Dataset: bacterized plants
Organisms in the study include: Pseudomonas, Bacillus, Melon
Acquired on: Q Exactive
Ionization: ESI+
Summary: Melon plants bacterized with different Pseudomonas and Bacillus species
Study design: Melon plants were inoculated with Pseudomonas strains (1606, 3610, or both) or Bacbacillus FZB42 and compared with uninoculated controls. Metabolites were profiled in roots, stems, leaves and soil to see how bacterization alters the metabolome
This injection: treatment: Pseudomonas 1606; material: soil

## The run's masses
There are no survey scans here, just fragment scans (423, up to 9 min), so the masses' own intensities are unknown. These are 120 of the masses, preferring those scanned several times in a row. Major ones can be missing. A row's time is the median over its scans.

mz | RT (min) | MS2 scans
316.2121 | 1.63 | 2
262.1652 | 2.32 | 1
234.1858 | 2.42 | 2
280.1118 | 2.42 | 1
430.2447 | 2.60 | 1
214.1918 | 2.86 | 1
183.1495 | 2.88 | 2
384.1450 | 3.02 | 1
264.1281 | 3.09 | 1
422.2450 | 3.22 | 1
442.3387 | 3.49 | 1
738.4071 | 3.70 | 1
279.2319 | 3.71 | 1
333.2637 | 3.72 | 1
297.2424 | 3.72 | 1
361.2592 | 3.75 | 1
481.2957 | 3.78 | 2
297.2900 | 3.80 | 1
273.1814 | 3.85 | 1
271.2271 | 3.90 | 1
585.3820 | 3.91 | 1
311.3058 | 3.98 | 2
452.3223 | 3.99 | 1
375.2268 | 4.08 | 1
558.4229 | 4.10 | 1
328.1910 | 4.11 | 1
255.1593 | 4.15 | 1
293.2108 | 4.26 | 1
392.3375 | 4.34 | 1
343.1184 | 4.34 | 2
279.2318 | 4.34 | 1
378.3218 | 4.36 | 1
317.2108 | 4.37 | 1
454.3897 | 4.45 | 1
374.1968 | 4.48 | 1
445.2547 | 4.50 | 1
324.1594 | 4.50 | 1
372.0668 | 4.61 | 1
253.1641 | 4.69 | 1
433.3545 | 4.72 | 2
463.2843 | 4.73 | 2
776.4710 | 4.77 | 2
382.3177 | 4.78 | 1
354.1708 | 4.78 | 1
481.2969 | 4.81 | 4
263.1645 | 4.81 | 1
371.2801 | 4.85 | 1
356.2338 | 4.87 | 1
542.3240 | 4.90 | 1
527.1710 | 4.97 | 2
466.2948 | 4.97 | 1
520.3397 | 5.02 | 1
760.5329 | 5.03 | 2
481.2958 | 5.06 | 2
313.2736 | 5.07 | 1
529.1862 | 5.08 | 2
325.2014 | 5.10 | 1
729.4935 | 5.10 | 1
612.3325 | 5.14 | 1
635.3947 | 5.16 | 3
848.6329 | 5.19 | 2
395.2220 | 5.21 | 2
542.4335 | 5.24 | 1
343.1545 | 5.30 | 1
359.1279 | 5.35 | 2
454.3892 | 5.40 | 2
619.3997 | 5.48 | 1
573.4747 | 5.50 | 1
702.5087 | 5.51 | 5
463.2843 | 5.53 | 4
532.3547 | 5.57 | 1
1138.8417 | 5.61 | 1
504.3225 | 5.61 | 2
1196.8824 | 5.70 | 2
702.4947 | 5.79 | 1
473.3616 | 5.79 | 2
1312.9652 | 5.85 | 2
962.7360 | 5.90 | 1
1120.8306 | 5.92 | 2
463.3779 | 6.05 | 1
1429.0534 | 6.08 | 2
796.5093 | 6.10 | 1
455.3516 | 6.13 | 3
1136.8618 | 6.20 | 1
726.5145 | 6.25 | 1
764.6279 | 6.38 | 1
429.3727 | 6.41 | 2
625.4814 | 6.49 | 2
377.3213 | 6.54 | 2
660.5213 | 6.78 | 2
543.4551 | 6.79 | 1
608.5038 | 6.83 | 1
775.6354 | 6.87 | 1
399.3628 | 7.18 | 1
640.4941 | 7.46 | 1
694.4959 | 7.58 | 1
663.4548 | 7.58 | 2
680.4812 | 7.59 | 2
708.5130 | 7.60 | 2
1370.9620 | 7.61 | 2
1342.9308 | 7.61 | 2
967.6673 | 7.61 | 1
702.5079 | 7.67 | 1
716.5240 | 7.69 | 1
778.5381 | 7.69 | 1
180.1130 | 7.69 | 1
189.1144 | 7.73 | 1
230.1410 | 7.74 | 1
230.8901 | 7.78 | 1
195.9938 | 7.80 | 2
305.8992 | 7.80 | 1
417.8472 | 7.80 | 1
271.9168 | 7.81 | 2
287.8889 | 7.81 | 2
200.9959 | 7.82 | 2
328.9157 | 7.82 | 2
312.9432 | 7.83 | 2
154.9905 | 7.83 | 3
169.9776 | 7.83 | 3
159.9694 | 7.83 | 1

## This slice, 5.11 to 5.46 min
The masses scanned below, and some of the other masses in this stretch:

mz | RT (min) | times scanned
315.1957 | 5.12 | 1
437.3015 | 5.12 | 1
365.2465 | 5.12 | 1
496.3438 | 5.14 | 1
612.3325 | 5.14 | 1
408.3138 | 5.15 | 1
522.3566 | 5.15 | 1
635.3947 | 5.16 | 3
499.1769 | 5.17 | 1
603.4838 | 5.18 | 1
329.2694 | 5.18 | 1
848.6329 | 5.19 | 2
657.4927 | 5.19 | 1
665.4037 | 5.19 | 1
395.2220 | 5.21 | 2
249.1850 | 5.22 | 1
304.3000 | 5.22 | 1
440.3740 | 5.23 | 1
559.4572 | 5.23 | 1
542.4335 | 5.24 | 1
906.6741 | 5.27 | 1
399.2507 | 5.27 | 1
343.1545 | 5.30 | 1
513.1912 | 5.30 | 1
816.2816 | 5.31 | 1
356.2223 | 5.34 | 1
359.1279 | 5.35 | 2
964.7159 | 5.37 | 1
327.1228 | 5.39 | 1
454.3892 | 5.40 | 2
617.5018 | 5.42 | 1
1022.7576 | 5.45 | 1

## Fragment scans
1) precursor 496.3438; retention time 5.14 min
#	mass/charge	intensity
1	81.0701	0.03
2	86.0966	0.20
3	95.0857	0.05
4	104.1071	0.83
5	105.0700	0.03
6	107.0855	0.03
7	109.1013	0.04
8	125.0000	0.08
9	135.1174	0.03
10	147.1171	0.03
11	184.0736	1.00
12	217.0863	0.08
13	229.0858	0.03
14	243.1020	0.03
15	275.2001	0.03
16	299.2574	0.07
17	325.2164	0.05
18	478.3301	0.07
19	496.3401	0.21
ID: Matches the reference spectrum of LPC 16:0: C24H51NO7P, ion [M]+. Compound class: lysophosphatidylcholine.
Peak formulas, by exact mass: m/z 86.0966 C5H12N+ | m/z 104.1071 C5H14NO+ | m/z 125.0000 C2H6O4P+ | m/z 184.0736 C5H15NO4P+ | m/z 478.3301 C24H49NO6P+ loss of H2O | m/z 496.3401 C24H51NO7P+ precursor

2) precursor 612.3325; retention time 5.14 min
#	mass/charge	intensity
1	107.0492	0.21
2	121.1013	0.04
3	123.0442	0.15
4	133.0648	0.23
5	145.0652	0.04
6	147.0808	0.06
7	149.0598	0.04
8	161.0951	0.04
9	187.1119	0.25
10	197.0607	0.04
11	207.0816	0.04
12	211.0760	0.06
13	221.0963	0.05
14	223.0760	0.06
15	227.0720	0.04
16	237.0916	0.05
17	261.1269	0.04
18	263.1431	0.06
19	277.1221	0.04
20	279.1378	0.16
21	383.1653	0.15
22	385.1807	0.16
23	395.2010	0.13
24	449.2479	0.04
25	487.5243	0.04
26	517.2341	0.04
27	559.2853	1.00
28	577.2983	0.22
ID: C38H46NO6+; most likely C38H42O6 as [M+NH4]+. No structure assigned.
Peak formulas, by exact mass: m/z 107.0492 C7H7O+ | m/z 123.0442 C7H7O2+ | m/z 133.0648 C9H9O+ | m/z 145.0652 C10H9O+ | m/z 147.0808 C10H11O+ | m/z 187.1119 C13H15O+ | m/z 197.0607 C13H9O2+ | m/z 211.0760 C14H11O2+ | m/z 221.0963 C16H13O+ | m/z 223.0760 C15H11O2+ | m/z 237.0916 C16H13O2+ | m/z 263.1431 C19H19O+ | m/z 279.1378 C19H19O2+ | m/z 383.1653 C26H23O3+ | m/z 385.1807 C26H25O3+ | m/z 395.2010 C28H27O2+ | m/z 559.2853 C38H39O4+ loss of 2 H2O + NH3 | m/z 577.2983 C38H41O5+ loss of H2O + NH3

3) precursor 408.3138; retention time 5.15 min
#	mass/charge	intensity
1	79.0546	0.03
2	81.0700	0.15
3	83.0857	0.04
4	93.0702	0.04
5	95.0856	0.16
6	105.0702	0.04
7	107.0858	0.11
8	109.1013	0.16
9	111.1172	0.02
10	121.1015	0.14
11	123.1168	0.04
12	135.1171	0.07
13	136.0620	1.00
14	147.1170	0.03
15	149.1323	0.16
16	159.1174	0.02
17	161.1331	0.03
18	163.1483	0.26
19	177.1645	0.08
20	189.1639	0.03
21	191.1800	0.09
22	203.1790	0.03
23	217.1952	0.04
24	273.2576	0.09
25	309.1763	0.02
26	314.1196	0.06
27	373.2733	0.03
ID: C25H38N5+; most likely C25H37N5 as [M+H]+. No structure assigned.
Peak formulas, by exact mass: m/z 81.0700 C6H9+ | m/z 83.0857 C6H11+ | m/z 93.0702 C7H9+ | m/z 95.0856 C7H11+ | m/z 107.0858 C8H11+ | m/z 109.1013 C8H13+ | m/z 121.1015 C9H13+ | m/z 135.1171 C10H15+ | m/z 136.0620 C5H6N5+ | m/z 149.1323 C11H17+ | m/z 163.1483 C12H19+ | m/z 177.1645 C13H21+ | m/z 191.1800 C14H23+ | m/z 273.2576 C20H33+
Ranked candidates for C25H37N5 [M+H]+: C=C1CCC2C(C)(C)CCCC2(C)C1CCC(C)=CCn1cnc2ncnc(N)c21 (in silico) 7% | CC(C)=CCCC(C)=CCCC(C)=CCCC(C)=CCn1cnc2ncnc(N)c21 5% | CC(=CCn1cnc2ncnc(N)c21)CCC1(C)C(C)CCC2(C)C(C)=CCCC21 (in silico) 4% | CC(=CCn1cnc2ncnc(N)c21)CCC1(C)C2=CCCC(C)(C)C2CCC1C (in silico) 3% | none of these 81%

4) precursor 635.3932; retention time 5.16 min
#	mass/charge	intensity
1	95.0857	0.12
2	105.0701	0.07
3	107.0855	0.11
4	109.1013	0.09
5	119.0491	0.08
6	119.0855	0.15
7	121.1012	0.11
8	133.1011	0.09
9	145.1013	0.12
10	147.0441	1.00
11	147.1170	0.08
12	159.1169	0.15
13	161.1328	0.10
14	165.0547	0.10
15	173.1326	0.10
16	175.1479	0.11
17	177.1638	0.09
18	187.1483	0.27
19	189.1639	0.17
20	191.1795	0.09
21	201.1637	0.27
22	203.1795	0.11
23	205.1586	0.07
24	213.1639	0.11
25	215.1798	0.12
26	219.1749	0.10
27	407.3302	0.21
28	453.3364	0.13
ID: C39H55O7+; most likely C39H54O7 as [M+H]+. No structure assigned.
Peak formulas, by exact mass: m/z 95.0857 C7H11+ | m/z 105.0701 C8H9+ | m/z 107.0855 C8H11+ | m/z 109.1013 C8H13+ | m/z 119.0491 C8H7O+ | m/z 119.0855 C9H11+ | m/z 121.1012 C9H13+ | m/z 133.1011 C10H13+ | m/z 145.1013 C11H13+ | m/z 147.0441 C9H7O2+ | m/z 147.1170 C11H15+ | m/z 159.1169 C12H15+ | m/z 161.1328 C12H17+ | m/z 165.0547 C9H9O3+ | m/z 173.1326 C13H17+ | m/z 175.1479 C13H19+ | m/z 177.1638 C13H21+ | m/z 187.1483 C14H19+ | m/z 189.1639 C14H21+ | m/z 191.1795 C14H23+ | m/z 201.1637 C15H21+ | m/z 203.1795 C15H23+ | m/z 205.1586 C14H21O+ | m/z 213.1639 C16H21+ | m/z 215.1798 C16H23+ | m/z 219.1749 C15H23O+ | m/z 407.3302 C29H43O+ | m/z 453.3364 C30H45O3+

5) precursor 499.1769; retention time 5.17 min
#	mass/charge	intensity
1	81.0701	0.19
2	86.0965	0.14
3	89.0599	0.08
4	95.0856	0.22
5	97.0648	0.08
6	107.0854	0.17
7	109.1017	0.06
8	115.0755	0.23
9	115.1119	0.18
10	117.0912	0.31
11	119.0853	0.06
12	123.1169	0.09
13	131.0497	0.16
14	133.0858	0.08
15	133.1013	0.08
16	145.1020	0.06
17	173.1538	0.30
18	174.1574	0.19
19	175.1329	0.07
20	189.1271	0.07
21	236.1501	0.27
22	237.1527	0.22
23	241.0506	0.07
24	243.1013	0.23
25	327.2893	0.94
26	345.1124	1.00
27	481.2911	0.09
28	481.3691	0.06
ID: By mass alone: 145.1020 C11H13+, 133.1013 C10H13+, 123.1169 C9H15+, 119.0853 C9H11+, 109.1017 C8H13+, 107.0854 C8H11+, 95.0856 C7H11+, 89.0599 C4H9O2+, 86.0965 C5H12N+, 81.0701 C6H9+. No formula scored well. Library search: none.

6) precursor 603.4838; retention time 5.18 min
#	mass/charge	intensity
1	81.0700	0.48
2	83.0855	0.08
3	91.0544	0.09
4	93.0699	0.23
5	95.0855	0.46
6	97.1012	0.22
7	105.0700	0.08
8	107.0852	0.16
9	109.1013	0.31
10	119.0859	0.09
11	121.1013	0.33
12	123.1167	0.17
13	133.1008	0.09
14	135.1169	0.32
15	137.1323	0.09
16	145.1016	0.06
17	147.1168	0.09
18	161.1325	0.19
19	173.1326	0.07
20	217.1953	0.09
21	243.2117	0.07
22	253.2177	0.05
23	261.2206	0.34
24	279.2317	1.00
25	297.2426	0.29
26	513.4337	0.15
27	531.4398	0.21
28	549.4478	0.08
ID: C34H67O8+; most likely C34H66O8 as [M+H]+. No structure assigned. Likely class: Fatty Acyls.
Peak formulas, by exact mass: m/z 81.0700 C6H9+ | m/z 83.0855 C6H11+ | m/z 91.0544 C7H7+ | m/z 93.0699 C7H9+ | m/z 95.0855 C7H11+ | m/z 97.1012 C7H13+ | m/z 105.0700 C8H9+ | m/z 107.0852 C8H11+ | m/z 109.1013 C8H13+ | m/z 119.0859 C9H11+ | m/z 121.1013 C9H13+ | m/z 123.1167 C9H15+ | m/z 133.1008 C10H13+ | m/z 135.1169 C10H15+ | m/z 137.1323 C10H17+ | m/z 145.1016 C11H13+ | m/z 147.1168 C11H15+ | m/z 161.1325 C12H17+ | m/z 173.1326 C13H17+ | m/z 217.1953 C16H25+ | m/z 243.2117 C18H27+ | m/z 253.2177 C16H29O2+ | m/z 261.2206 C18H29O+ | m/z 279.2317 C18H31O2+ | m/z 297.2426 C18H33O3+ | m/z 513.4337 C34H57O3+ | m/z 531.4398 C34H59O4+

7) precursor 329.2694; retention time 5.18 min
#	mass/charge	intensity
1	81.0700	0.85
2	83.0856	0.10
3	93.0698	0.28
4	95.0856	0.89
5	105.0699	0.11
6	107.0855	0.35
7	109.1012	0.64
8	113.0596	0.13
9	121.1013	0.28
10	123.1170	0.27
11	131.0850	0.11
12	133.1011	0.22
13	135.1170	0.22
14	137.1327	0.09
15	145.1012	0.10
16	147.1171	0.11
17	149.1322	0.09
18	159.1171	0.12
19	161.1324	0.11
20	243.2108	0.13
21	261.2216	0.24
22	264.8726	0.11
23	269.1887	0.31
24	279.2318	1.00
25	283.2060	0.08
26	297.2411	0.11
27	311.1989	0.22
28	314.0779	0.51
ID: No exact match. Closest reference: 8-hydroxy-8-(3-octyloxiran-2-yl)octanoic acid, CCCCCCCCC1OC1C(O)CCCCCCC(=O)O ([M+H]+ 315.2530), shifted by +14.0157 (+CH2). That gives C19H36O4 ([M+H]+). Treat the relationship as a lead only.
Peak formulas, by exact mass: m/z 81.0700 C6H9+ | m/z 83.0856 C6H11+ | m/z 93.0698 C7H9+ | m/z 95.0856 C7H11+ | m/z 105.0699 C8H9+ | m/z 107.0855 C8H11+ | m/z 109.1012 C8H13+ | m/z 121.1013 C9H13+ | m/z 123.1170 C9H15+ | m/z 131.0850 C10H11+ | m/z 133.1011 C10H13+ | m/z 135.1170 C10H15+ | m/z 137.1327 C10H17+ | m/z 145.1012 C11H13+ | m/z 147.1171 C11H15+ | m/z 149.1322 C11H17+ | m/z 159.1171 C12H15+ | m/z 161.1324 C12H17+ | m/z 243.2108 C18H27+ | m/z 261.2216 C18H29O+ | m/z 279.2318 C18H31O2+

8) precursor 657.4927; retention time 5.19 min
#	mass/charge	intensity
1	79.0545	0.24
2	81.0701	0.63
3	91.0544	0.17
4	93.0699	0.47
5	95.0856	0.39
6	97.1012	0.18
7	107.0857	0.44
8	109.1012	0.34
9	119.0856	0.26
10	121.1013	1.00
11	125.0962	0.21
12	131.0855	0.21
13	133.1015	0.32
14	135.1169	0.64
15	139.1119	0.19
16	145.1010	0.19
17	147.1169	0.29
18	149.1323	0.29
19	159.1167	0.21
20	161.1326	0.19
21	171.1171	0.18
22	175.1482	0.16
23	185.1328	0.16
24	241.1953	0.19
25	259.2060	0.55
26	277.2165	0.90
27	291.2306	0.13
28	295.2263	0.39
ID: By mass alone: 171.1171 C13H15+, 161.1326 C12H17+, 159.1167 C12H15+, 149.1323 C11H17+, 147.1169 C11H15+, 145.1010 C11H13+, 135.1169 C10H15+, 133.1015 C10H13+, 131.0855 C10H11+, 121.1013 C9H13+, 119.0856 C9H11+, 109.1012 C8H13+, 107.0857 C8H11+, 97.1012 C7H13+, 95.0856 C7H11+, 93.0699 C7H9+, 91.0544 C7H7+, 81.0701 C6H9+, 79.0545 C6H7+. Often a marker: 91.0544 (benzyl or tropylium); isomers are possible. Tentative formulas, best first: C37H69O9+, score 0.42; C41H69O4S+, score 0.09. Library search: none.

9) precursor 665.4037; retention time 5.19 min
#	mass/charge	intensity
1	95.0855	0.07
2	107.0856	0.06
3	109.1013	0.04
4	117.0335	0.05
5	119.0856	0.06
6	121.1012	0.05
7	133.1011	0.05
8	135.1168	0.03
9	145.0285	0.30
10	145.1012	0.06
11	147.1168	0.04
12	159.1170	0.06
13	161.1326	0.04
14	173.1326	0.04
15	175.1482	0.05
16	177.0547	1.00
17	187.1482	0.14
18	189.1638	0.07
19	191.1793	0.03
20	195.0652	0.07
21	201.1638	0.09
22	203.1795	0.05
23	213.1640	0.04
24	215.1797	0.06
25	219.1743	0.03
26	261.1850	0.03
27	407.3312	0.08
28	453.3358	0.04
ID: C40H57O8+; most likely C40H56O8 as [M+H]+. No structure assigned. Likely class: Prenol lipids.
Peak formulas, by exact mass: m/z 95.0855 C7H11+ | m/z 107.0856 C8H11+ | m/z 109.1013 C8H13+ | m/z 117.0335 C8H5O+ | m/z 119.0856 C9H11+ | m/z 121.1012 C9H13+ | m/z 133.1011 C10H13+ | m/z 145.0285 C9H5O2+ | m/z 145.1012 C11H13+ | m/z 159.1170 C12H15+ | m/z 175.1482 C13H19+ | m/z 177.0547 C10H9O3+ | m/z 187.1482 C14H19+ | m/z 189.1638 C14H21+ | m/z 195.0652 C10H11O4+ | m/z 201.1638 C15H21+ | m/z 203.1795 C15H23+ | m/z 213.1640 C16H21+ | m/z 215.1797 C16H23+ | m/z 407.3312 C29H43O+ | m/z 453.3358 C30H45O3+
Ranked candidates for C40H56O8 [M+H]+: 3-O-trans-Feruloyleuscaphic acid, COc1cc(C=CC(=O)OC2C(O)CC3(C)C(CCC4(C)C3CC=C3C5C(C(=O)O)(CCC(C)C5(C)O)CCC34C)C2(C)C)ccc1O 14% | COc1cc(C=CC(=O)OCC2(C)C(O)C(O)CC3(C)C2CCC2(C)C3CC=C3C4CC(C)(C)CCC4(C(=O)O)CCC32C)ccc1O (in silico) 3% | none of these 83%

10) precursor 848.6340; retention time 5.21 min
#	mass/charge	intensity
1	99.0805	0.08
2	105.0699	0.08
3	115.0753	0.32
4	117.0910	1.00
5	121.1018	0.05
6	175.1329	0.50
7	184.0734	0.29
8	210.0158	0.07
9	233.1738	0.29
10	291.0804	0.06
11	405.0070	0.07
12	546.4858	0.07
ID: [M+NH4]+ of C42H86O15, probably CC(O)COC(C)COC(C)COC(C)COC(C)COC(C)COC(C)COC(C)COC(C)COC(C)COC(C)COC(C)COC(C)COC(C)CO. Likely class: Organooxygen compounds.
Peak formulas, by exact mass: m/z 99.0805 C6H11O+ | m/z 105.0699 C8H9+ | m/z 115.0753 C6H11O2+ | m/z 117.0910 C6H13O2+ | m/z 121.1018 C9H13+ | m/z 175.1329 C9H19O3+ | m/z 233.1738 C12H25O4+
Ranked candidates for C42H86O15 [M+NH4]+: CC(O)COC(C)COC(C)COC(C)COC(C)COC(C)COC(C)COC(C)COC(C)COC(C)COC(C)COC(C)COC(C)COC(C)CO 75% | none of these 25%

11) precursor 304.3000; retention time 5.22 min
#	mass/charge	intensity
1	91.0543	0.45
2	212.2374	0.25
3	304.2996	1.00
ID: Composition C21H38N+; not identified further. Likely class: Benzene and substituted derivatives.
Peak formulas, by exact mass: m/z 91.0543 C7H7+ | m/z 212.2374 C14H30N+ loss of C7H8 | m/z 304.2996 C21H38N+ precursor

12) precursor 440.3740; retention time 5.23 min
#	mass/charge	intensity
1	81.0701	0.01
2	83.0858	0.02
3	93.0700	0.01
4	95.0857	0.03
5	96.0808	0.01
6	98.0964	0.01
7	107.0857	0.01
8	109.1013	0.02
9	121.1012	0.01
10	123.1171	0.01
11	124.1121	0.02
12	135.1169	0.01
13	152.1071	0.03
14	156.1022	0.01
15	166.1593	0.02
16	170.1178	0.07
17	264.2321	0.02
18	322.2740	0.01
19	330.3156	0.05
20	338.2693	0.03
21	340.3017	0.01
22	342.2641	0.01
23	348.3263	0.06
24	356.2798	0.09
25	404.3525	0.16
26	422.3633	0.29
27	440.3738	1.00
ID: Composition C26H50NO4+; not identified further.
Peak formulas, by exact mass: m/z 83.0858 C6H11+ | m/z 95.0857 C7H11+ | m/z 96.0808 C6H10N+ | m/z 107.0857 C8H11+ | m/z 109.1013 C8H13+ | m/z 124.1121 C8H14N+ | m/z 152.1071 C9H14NO+ | m/z 156.1022 C8H14NO2+ | m/z 166.1593 C11H20N+ | m/z 170.1178 C9H16NO2+ | m/z 264.2321 C17H30NO+ | m/z 330.3156 C23H40N+ | m/z 338.2693 C20H36NO3+ | m/z 348.3263 C23H42NO+ loss of C3H8O3 | m/z 356.2798 C20H38NO4+ loss of C6H12 | m/z 404.3525 C26H46NO2+ loss of 2 H2O | m/z 422.3633 C26H48NO3+ loss of H2O | m/z 440.3738 C26H50NO4+ precursor

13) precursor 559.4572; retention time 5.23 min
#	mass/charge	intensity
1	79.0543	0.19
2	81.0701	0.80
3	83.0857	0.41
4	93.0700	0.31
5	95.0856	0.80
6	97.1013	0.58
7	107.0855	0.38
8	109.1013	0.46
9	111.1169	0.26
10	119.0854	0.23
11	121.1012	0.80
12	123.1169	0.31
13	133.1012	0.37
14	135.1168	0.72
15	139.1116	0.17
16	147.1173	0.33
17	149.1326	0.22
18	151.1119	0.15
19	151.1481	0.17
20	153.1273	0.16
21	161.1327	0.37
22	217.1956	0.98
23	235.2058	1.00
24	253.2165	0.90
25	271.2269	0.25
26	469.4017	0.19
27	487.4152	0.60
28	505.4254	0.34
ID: C32H63O7+; most likely C32H62O7 as [M+H]+. No structure assigned.
Peak formulas, by exact mass: m/z 79.0543 C6H7+ | m/z 81.0701 C6H9+ | m/z 83.0857 C6H11+ | m/z 93.0700 C7H9+ | m/z 95.0856 C7H11+ | m/z 97.1013 C7H13+ | m/z 107.0855 C8H11+ | m/z 109.1013 C8H13+ | m/z 111.1169 C8H15+ | m/z 119.0854 C9H11+ | m/z 121.1012 C9H13+ | m/z 123.1169 C9H15+ | m/z 133.1012 C10H13+ | m/z 135.1168 C10H15+ | m/z 139.1116 C9H15O+ | m/z 147.1173 C11H15+ | m/z 149.1326 C11H17+ | m/z 151.1119 C10H15O+ | m/z 151.1481 C11H19+ | m/z 153.1273 C10H17O+ | m/z 161.1327 C12H17+ | m/z 217.1956 C16H25+ | m/z 235.2058 C16H27O+ | m/z 253.2165 C16H29O2+ | m/z 271.2269 C16H31O3+ | m/z 469.4017 C32H53O2+ | m/z 487.4152 C32H55O3+ | m/z 505.4254 C32H57O4+ loss of 3 H2O
Ranked candidates for C32H62O7 [M+H]+: O=C(O)CCCCCCCCC(O)CCCCCCOC(=O)CCCCCCCCC(O)CCCCCCO 17% | O=C(O)CCCCCCCCC(CCCCCCO)OC(=O)CCCCCCCCC(O)CCCCCCO 6% | none of these 77%

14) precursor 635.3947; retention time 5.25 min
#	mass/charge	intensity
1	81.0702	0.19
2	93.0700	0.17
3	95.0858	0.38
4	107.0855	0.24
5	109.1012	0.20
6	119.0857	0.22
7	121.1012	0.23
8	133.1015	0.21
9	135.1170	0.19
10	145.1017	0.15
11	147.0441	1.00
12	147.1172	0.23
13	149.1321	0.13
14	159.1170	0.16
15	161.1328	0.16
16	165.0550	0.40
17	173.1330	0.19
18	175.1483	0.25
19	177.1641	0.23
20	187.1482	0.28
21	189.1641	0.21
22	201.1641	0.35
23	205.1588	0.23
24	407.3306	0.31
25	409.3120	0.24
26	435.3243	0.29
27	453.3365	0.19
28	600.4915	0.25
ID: C39H55O7+; most likely C39H54O7 as [M+H]+. No structure assigned.
Peak formulas, by exact mass: m/z 81.0702 C6H9+ | m/z 93.0700 C7H9+ | m/z 95.0858 C7H11+ | m/z 107.0855 C8H11+ | m/z 109.1012 C8H13+ | m/z 119.0857 C9H11+ | m/z 121.1012 C9H13+ | m/z 133.1015 C10H13+ | m/z 135.1170 C10H15+ | m/z 145.1017 C11H13+ | m/z 147.0441 C9H7O2+ | m/z 147.1172 C11H15+ | m/z 149.1321 C11H17+ | m/z 159.1170 C12H15+ | m/z 161.1328 C12H17+ | m/z 165.0550 C9H9O3+ | m/z 173.1330 C13H17+ | m/z 175.1483 C13H19+ | m/z 177.1641 C13H21+ | m/z 187.1482 C14H19+ | m/z 189.1641 C14H21+ | m/z 201.1641 C15H21+ | m/z 205.1588 C14H21O+ | m/z 407.3306 C29H43O+ | m/z 409.3120 C28H41O2+ | m/z 435.3243 C30H43O2+ | m/z 453.3365 C30H45O3+
Ranked candidates for C39H54O7 [M+H]+: 3-O-trans-p-coumaroyltormentic acid, CC1CCC2(C(=O)O)CCC3(C)C(=CCC4C5(C)CC(O)C(OC(=O)C=Cc6ccc(O)cc6)C(C)(C)C5CCC43C)C2C1(C)O 17% | 3-O-Coumaroylarjunolic acid, CC1(C)CCC2(C(=O)O)CCC3(C)C(=CCC4C5(C)CC(O)C(OC(=O)C=Cc6ccc(O)cc6)C(C)(CO)C5CCC43C)C2C1 4% | CC1(C)CCC2(C(=O)O)CCC3(C)C(=CCC4C5(C)CC(O)C(O)C(C)(COC(=O)C=Cc6ccc(O)cc6)C5CCC43C)C2C1 4% | 3-O-Coumaroylasiatic acid, CC1CCC2(C(=O)O)CCC3(C)C(=CCC4C5(C)CC(O)C(OC(=O)C=Cc6ccc(O)cc6)C(C)(CO)C5CCC43C)C2C1C 3% | none of these 72%

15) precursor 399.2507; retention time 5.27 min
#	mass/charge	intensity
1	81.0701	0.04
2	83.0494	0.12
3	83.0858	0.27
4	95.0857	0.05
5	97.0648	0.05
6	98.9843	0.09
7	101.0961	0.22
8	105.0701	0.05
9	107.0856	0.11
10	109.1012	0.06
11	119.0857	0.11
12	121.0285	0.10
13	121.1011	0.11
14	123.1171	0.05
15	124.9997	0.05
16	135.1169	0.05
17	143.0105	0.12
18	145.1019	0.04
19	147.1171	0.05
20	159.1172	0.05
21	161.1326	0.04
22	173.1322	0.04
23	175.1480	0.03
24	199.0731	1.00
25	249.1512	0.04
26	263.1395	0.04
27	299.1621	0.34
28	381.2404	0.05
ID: [M+H]+ of C18H39O7P, probably Tri(butoxyethyl)phosphate, CCCCOCCOP(=O)(OCCOCCCC)OCCOCCCC.
Peak formulas, by exact mass: m/z 81.0701 C6H9+ | m/z 83.0494 C5H7O+ | m/z 83.0858 C6H11+ | m/z 95.0857 C7H11+ | m/z 97.0648 C6H9O+ | m/z 98.9843 H4O4P+ | m/z 101.0961 C6H13O+ (piece *CCOCCCC) | m/z 105.0701 C8H9+ | m/z 107.0856 C8H11+ | m/z 109.1012 C8H13+ | m/z 119.0857 C9H11+ | m/z 121.0285 C7H5O2+ | m/z 121.1011 C9H13+ | m/z 123.1171 C9H15+ | m/z 124.9997 C2H6O4P+ | m/z 135.1169 C10H15+ | m/z 143.0105 C2H8O5P+ | m/z 145.1019 C11H13+ | m/z 147.1171 C11H15+ | m/z 159.1172 C12H15+ | m/z 173.1322 C13H17+ | m/z 199.0731 C6H16O5P+ | m/z 299.1621 C12H28O6P+ (piece *OP(=O)(OCCOCCCC)OCCOCCCC) | m/z 381.2404 C18H38O6P+ loss of H2O
Ranked candidates for C18H39O7P [M+H]+: Tri(butoxyethyl)phosphate, CCCCOCCOP(=O)(OCCOCCCC)OCCOCCCC 88% | none of these 12%

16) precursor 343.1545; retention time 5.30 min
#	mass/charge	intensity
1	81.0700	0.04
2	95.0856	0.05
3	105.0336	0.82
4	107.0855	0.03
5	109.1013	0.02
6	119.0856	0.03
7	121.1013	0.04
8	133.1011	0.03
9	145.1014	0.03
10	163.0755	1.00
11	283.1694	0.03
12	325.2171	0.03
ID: [M+H]+ of C20H22O5; best candidate, uncertain: Di(propylene glycol) dibenzoate, CC(COCC(C)OC(=O)c1ccccc1)OC(=O)c1ccccc1. Likely class: Benzene and substituted derivatives.
Peak formulas, by exact mass: m/z 81.0700 C6H9+ | m/z 95.0856 C7H11+ | m/z 105.0336 C7H5O+ | m/z 163.0755 C10H11O2+
Ranked candidates for C20H22O5 [M+H]+: Di(propylene glycol) dibenzoate, CC(COCC(C)OC(=O)c1ccccc1)OC(=O)c1ccccc1 59% | 2-(2-benzoyloxypropoxy)propyl benzoate, CC(COC(=O)c1ccccc1)OCC(C)OC(=O)c1ccccc1 11% | 3-(3-benzoyloxypropoxy)propyl benzoate, O=C(OCCCOCCCOC(=O)c1ccccc1)c1ccccc1 10% | 2-(1-benzoyloxypropan-2-yloxy)propyl benzoate, CC(COC(=O)c1ccccc1)OC(C)COC(=O)c1ccccc1 9% | none of these 11%

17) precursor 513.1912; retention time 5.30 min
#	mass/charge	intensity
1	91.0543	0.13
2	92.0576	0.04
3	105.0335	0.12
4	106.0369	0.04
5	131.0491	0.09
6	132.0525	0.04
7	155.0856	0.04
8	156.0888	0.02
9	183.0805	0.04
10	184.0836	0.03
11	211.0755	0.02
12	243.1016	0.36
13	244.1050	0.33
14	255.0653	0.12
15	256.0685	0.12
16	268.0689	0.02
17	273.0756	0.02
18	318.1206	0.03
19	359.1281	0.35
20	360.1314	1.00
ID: Composition C31H29O7+; not identified further. This scan alone may not settle the call. Some main peaks are unassigned, so the spectrum may be mixed.

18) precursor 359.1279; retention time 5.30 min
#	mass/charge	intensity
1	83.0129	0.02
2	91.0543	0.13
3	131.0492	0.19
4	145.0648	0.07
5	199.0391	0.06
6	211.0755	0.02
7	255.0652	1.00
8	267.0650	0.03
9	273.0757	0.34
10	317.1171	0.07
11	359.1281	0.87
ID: C23H19O4+; most likely C23H18O4 as [M+H]+. No structure assigned.
Peak formulas, by exact mass: m/z 91.0543 C7H7+ | m/z 131.0492 C9H7O+ | m/z 145.0648 C10H9O+ | m/z 199.0391 C12H7O3+ | m/z 255.0652 C15H11O4+ | m/z 317.1171 C21H17O3+ loss of C2H2O | m/z 359.1281 C23H19O4+ precursor
Ranked candidates for C23H18O4 [M+H]+: Cc1c(O)c(C(=O)C=Cc2ccccc2)c(C=Cc2ccccc2)oc1=O (in silico) 17% | none of these 83%

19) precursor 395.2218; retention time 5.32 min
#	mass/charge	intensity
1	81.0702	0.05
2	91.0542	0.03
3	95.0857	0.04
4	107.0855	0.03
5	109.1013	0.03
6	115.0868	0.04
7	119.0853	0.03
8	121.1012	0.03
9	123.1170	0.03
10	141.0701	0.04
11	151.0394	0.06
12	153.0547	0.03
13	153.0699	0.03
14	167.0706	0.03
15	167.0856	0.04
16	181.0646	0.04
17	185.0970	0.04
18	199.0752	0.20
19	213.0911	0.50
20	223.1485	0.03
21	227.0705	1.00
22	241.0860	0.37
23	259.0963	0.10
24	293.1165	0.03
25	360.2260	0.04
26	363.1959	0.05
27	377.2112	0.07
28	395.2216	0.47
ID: Composition C25H31O4+; not identified further.
Peak formulas, by exact mass: m/z 81.0702 C6H9+ | m/z 151.0394 C8H7O3+ | m/z 199.0752 C13H11O2+ | m/z 213.0911 C14H13O2+ | m/z 227.0705 C14H11O3+ | m/z 241.0860 C15H13O3+ | m/z 259.0963 C15H15O4+ | m/z 363.1959 C24H27O3+ loss of CH4O | m/z 377.2112 C25H29O3+ loss of H2O | m/z 395.2216 C25H31O4+ precursor

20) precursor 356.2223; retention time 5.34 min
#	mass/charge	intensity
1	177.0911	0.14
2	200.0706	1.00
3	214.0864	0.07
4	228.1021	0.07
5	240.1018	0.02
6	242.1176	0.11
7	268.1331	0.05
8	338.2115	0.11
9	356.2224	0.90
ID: Composition C22H30NO3+; not identified further. Likely class: Pyridines and derivatives.
Peak formulas, by exact mass: m/z 177.0911 C11H13O2+ | m/z 200.0706 C12H10NO2+ | m/z 214.0864 C13H12NO2+ | m/z 228.1021 C14H14NO2+ | m/z 242.1176 C15H16NO2+ | m/z 268.1331 C17H18NO2+ loss of C5H12O | m/z 338.2115 C22H28NO2+ loss of H2O | m/z 356.2224 C22H30NO3+ precursor

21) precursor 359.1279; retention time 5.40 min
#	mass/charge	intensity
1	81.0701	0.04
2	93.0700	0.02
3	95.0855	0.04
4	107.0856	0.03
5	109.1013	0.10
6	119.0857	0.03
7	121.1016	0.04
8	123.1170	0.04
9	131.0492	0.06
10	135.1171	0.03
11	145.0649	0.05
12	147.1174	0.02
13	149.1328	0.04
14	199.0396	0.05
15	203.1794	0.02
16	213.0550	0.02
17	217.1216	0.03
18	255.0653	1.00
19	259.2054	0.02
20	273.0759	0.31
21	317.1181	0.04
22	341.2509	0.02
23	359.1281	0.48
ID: C23H19O4+; most likely C23H18O4 as [M+H]+. No structure assigned.
Peak formulas, by exact mass: m/z 131.0492 C9H7O+ | m/z 145.0649 C10H9O+ | m/z 199.0396 C12H7O3+ | m/z 255.0653 C15H11O4+ | m/z 359.1281 C23H19O4+ precursor
Ranked candidates for C23H18O4 [M+H]+: Cc1c(O)c(C(=O)C=Cc2ccccc2)c(C=Cc2ccccc2)oc1=O (in silico) 17% | none of these 83%

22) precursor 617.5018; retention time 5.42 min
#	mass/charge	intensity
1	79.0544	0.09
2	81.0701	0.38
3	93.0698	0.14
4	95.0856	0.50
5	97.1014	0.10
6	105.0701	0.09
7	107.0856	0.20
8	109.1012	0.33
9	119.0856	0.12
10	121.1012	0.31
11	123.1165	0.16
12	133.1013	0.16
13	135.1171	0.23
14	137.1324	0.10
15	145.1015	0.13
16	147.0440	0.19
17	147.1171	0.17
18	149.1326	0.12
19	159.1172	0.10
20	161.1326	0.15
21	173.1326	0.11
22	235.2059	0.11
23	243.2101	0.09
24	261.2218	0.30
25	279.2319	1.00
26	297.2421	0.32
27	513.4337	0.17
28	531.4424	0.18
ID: By mass alone: 173.1326 C13H17+, 161.1326 C12H17+, 159.1172 C12H15+, 149.1326 C11H17+, 147.1171 C11H15+, 145.1015 C11H13+, 137.1324 C10H17+, 135.1171 C10H15+, 133.1013 C10H13+, 123.1165 C9H15+, 121.1012 C9H13+, 119.0856 C9H11+, 109.1012 C8H13+, 107.0856 C8H11+, 105.0701 C8H9+, 97.1014 C7H13+, 95.0856 C7H11+, 93.0698 C7H9+, 81.0701 C6H9+, 79.0544 C6H7+. Tentative formulas, best first: C35H69O8+, score 0.35. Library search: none.

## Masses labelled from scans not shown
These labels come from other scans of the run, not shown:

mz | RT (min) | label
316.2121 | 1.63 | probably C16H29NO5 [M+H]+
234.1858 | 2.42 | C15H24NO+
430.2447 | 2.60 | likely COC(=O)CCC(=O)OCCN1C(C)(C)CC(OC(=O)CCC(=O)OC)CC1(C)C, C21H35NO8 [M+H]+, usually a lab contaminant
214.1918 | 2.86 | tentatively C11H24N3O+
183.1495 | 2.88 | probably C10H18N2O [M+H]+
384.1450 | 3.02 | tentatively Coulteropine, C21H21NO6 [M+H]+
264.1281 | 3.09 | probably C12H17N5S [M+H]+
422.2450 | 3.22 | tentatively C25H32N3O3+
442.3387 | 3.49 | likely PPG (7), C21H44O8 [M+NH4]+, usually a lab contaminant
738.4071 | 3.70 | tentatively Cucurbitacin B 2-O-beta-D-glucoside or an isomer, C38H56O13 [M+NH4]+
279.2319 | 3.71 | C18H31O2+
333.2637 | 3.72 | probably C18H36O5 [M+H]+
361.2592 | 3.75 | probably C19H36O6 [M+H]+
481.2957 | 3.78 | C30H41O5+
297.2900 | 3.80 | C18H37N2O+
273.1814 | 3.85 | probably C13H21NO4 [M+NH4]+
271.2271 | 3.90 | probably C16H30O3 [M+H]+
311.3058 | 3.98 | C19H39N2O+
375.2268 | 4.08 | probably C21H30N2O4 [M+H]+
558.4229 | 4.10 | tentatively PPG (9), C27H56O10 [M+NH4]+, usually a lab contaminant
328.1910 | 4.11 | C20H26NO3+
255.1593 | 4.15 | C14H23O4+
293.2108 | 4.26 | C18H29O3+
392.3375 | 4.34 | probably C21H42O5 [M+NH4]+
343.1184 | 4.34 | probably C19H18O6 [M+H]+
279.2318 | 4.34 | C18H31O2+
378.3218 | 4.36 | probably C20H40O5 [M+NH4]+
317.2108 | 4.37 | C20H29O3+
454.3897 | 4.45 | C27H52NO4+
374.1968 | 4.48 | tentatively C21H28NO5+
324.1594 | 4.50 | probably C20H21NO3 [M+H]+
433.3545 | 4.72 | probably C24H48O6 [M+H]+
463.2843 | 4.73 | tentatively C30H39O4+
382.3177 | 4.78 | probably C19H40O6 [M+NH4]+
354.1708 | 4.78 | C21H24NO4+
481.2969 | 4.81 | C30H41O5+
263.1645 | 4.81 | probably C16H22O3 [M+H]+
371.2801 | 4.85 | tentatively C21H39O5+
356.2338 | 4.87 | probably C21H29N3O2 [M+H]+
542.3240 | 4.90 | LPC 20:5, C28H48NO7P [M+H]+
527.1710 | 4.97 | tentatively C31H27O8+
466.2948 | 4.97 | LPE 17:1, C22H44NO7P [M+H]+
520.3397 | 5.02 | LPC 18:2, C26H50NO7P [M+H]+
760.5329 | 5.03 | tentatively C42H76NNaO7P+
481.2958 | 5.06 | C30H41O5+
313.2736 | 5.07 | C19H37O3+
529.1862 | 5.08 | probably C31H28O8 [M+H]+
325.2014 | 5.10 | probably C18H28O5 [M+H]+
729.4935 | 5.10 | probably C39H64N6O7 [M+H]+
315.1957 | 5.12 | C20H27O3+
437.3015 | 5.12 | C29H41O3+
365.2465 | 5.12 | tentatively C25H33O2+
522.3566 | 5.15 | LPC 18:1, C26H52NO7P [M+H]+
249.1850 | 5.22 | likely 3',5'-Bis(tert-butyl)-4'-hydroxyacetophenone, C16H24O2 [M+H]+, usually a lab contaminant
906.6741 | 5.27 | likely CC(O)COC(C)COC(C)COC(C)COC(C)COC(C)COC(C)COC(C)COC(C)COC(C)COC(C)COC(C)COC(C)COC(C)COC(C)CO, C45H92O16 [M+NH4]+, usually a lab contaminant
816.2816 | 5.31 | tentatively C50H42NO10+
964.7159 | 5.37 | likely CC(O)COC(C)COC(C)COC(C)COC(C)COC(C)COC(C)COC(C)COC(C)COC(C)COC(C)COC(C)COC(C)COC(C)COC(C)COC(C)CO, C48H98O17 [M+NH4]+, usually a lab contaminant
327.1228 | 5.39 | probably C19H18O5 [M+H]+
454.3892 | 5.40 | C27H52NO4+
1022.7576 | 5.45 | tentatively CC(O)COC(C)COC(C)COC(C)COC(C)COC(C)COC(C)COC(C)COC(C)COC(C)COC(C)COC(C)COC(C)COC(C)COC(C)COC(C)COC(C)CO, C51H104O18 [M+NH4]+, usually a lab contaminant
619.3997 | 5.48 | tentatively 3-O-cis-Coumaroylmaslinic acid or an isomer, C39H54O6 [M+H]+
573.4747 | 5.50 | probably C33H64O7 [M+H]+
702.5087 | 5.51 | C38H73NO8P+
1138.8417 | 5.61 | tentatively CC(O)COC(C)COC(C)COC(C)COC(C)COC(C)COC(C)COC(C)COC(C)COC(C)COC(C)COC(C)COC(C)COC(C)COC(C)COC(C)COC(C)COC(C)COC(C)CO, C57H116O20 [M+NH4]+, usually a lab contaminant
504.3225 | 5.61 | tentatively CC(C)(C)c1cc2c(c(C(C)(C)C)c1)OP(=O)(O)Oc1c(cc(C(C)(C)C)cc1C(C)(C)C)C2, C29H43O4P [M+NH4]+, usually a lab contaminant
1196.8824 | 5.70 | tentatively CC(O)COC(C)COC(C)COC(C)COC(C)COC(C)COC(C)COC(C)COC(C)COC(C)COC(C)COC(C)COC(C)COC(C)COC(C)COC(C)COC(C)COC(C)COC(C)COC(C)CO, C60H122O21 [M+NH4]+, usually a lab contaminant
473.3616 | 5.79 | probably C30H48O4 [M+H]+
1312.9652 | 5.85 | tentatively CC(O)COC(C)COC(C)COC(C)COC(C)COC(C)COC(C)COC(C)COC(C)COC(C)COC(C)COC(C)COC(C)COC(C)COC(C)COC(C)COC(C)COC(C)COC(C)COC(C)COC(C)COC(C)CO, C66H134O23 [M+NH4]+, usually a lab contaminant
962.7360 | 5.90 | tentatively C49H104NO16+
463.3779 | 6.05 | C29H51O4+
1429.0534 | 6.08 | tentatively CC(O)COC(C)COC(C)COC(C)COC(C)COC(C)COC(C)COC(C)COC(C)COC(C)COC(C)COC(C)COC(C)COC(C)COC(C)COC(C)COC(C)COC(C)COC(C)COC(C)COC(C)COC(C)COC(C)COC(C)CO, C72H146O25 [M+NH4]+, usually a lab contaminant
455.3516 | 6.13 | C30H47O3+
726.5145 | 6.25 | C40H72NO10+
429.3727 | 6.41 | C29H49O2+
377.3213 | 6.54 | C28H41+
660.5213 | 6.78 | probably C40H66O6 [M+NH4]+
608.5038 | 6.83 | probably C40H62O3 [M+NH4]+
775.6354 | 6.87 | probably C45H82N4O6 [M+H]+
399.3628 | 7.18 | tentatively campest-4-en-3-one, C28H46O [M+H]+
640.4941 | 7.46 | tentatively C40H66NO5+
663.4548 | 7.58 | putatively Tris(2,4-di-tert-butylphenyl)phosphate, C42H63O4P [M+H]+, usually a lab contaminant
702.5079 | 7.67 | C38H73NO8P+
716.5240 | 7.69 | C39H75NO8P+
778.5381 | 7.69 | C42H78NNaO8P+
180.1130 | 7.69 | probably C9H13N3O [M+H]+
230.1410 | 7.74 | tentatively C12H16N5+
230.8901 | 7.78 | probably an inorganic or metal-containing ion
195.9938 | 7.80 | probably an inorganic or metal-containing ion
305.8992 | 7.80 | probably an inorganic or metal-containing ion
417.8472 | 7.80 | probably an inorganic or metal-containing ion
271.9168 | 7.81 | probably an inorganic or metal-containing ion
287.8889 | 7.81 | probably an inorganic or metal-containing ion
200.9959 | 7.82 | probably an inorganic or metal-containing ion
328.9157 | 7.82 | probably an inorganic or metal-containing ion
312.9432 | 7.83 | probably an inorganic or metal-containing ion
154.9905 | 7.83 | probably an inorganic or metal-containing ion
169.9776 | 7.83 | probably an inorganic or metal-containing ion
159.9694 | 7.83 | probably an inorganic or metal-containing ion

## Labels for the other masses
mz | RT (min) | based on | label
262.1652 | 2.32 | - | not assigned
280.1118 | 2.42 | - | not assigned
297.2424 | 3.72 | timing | probably [M+H-2H2O]+ of the molecule that gives 333.2637 (C18H36O5)
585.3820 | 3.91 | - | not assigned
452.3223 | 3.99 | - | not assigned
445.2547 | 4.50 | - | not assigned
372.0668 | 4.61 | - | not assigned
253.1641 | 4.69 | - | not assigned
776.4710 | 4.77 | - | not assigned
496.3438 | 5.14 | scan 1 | putatively LPC 16:0, C24H51NO7P [M]+
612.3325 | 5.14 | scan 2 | probably C38H42O6 [M+NH4]+
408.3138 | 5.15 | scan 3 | probably C25H37N5 [M+H]+
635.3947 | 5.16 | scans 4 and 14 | probably C39H54O7 [M+H]+
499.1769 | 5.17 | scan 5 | not assigned
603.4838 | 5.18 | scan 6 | probably C34H66O8 [M+H]+
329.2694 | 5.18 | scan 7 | probably C19H36O4 [M+H]+
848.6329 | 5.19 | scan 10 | likely CC(O)COC(C)COC(C)COC(C)COC(C)COC(C)COC(C)COC(C)COC(C)COC(C)COC(C)COC(C)COC(C)COC(C)CO, C42H86O15 [M+NH4]+, usually a lab contaminant
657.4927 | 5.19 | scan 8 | not assigned
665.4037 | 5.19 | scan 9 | probably C40H56O8 [M+H]+
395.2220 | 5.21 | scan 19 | C25H31O4+
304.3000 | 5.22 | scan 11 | C21H38N+
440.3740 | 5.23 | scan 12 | C26H50NO4+
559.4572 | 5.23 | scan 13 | probably C32H62O7 [M+H]+
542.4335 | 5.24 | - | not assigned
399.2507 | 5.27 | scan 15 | likely Tri(butoxyethyl)phosphate, C18H39O7P [M+H]+, usually a lab contaminant
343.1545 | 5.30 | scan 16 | tentatively Di(propylene glycol) dibenzoate, C20H22O5 [M+H]+, usually a lab contaminant
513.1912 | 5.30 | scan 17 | probably C31H29O7+ (the spectrum may be mixed)
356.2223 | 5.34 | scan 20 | C22H30NO3+
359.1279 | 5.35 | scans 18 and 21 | probably C23H18O4 [M+H]+
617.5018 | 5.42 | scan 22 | not assigned
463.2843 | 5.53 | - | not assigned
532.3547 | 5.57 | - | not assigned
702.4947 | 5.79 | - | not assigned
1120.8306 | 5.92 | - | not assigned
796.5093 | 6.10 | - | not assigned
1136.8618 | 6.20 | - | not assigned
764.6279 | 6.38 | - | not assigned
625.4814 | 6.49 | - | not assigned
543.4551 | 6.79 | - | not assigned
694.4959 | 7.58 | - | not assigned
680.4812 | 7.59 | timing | probably [M+NH4]+ of the molecule that gives 663.4548 (putatively Tris(2,4-di-tert-butylphenyl)phosphate), usually a lab contaminant
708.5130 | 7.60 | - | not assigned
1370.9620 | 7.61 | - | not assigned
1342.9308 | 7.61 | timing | probably [2M+NH4]+ of the molecule that gives 663.4548 (putatively Tris(2,4-di-tert-butylphenyl)phosphate), usually a lab contaminant
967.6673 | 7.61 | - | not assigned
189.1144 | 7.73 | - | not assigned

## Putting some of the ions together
- At 3.72 min, 2 masses probably come from one molecule, C18H36O5: 333.2637 [M+H]+ and 297.2424 [M+H-2H2O]+.
- At 7.58 min, 3 masses probably come from one molecule, putatively Tris(2,4-di-tert-butylphenyl)phosphate (C42H63O4P), usually a lab contaminant: 663.4548 [M+H]+, 680.4812 [M+NH4]+ and 1342.9308 [2M+NH4]+.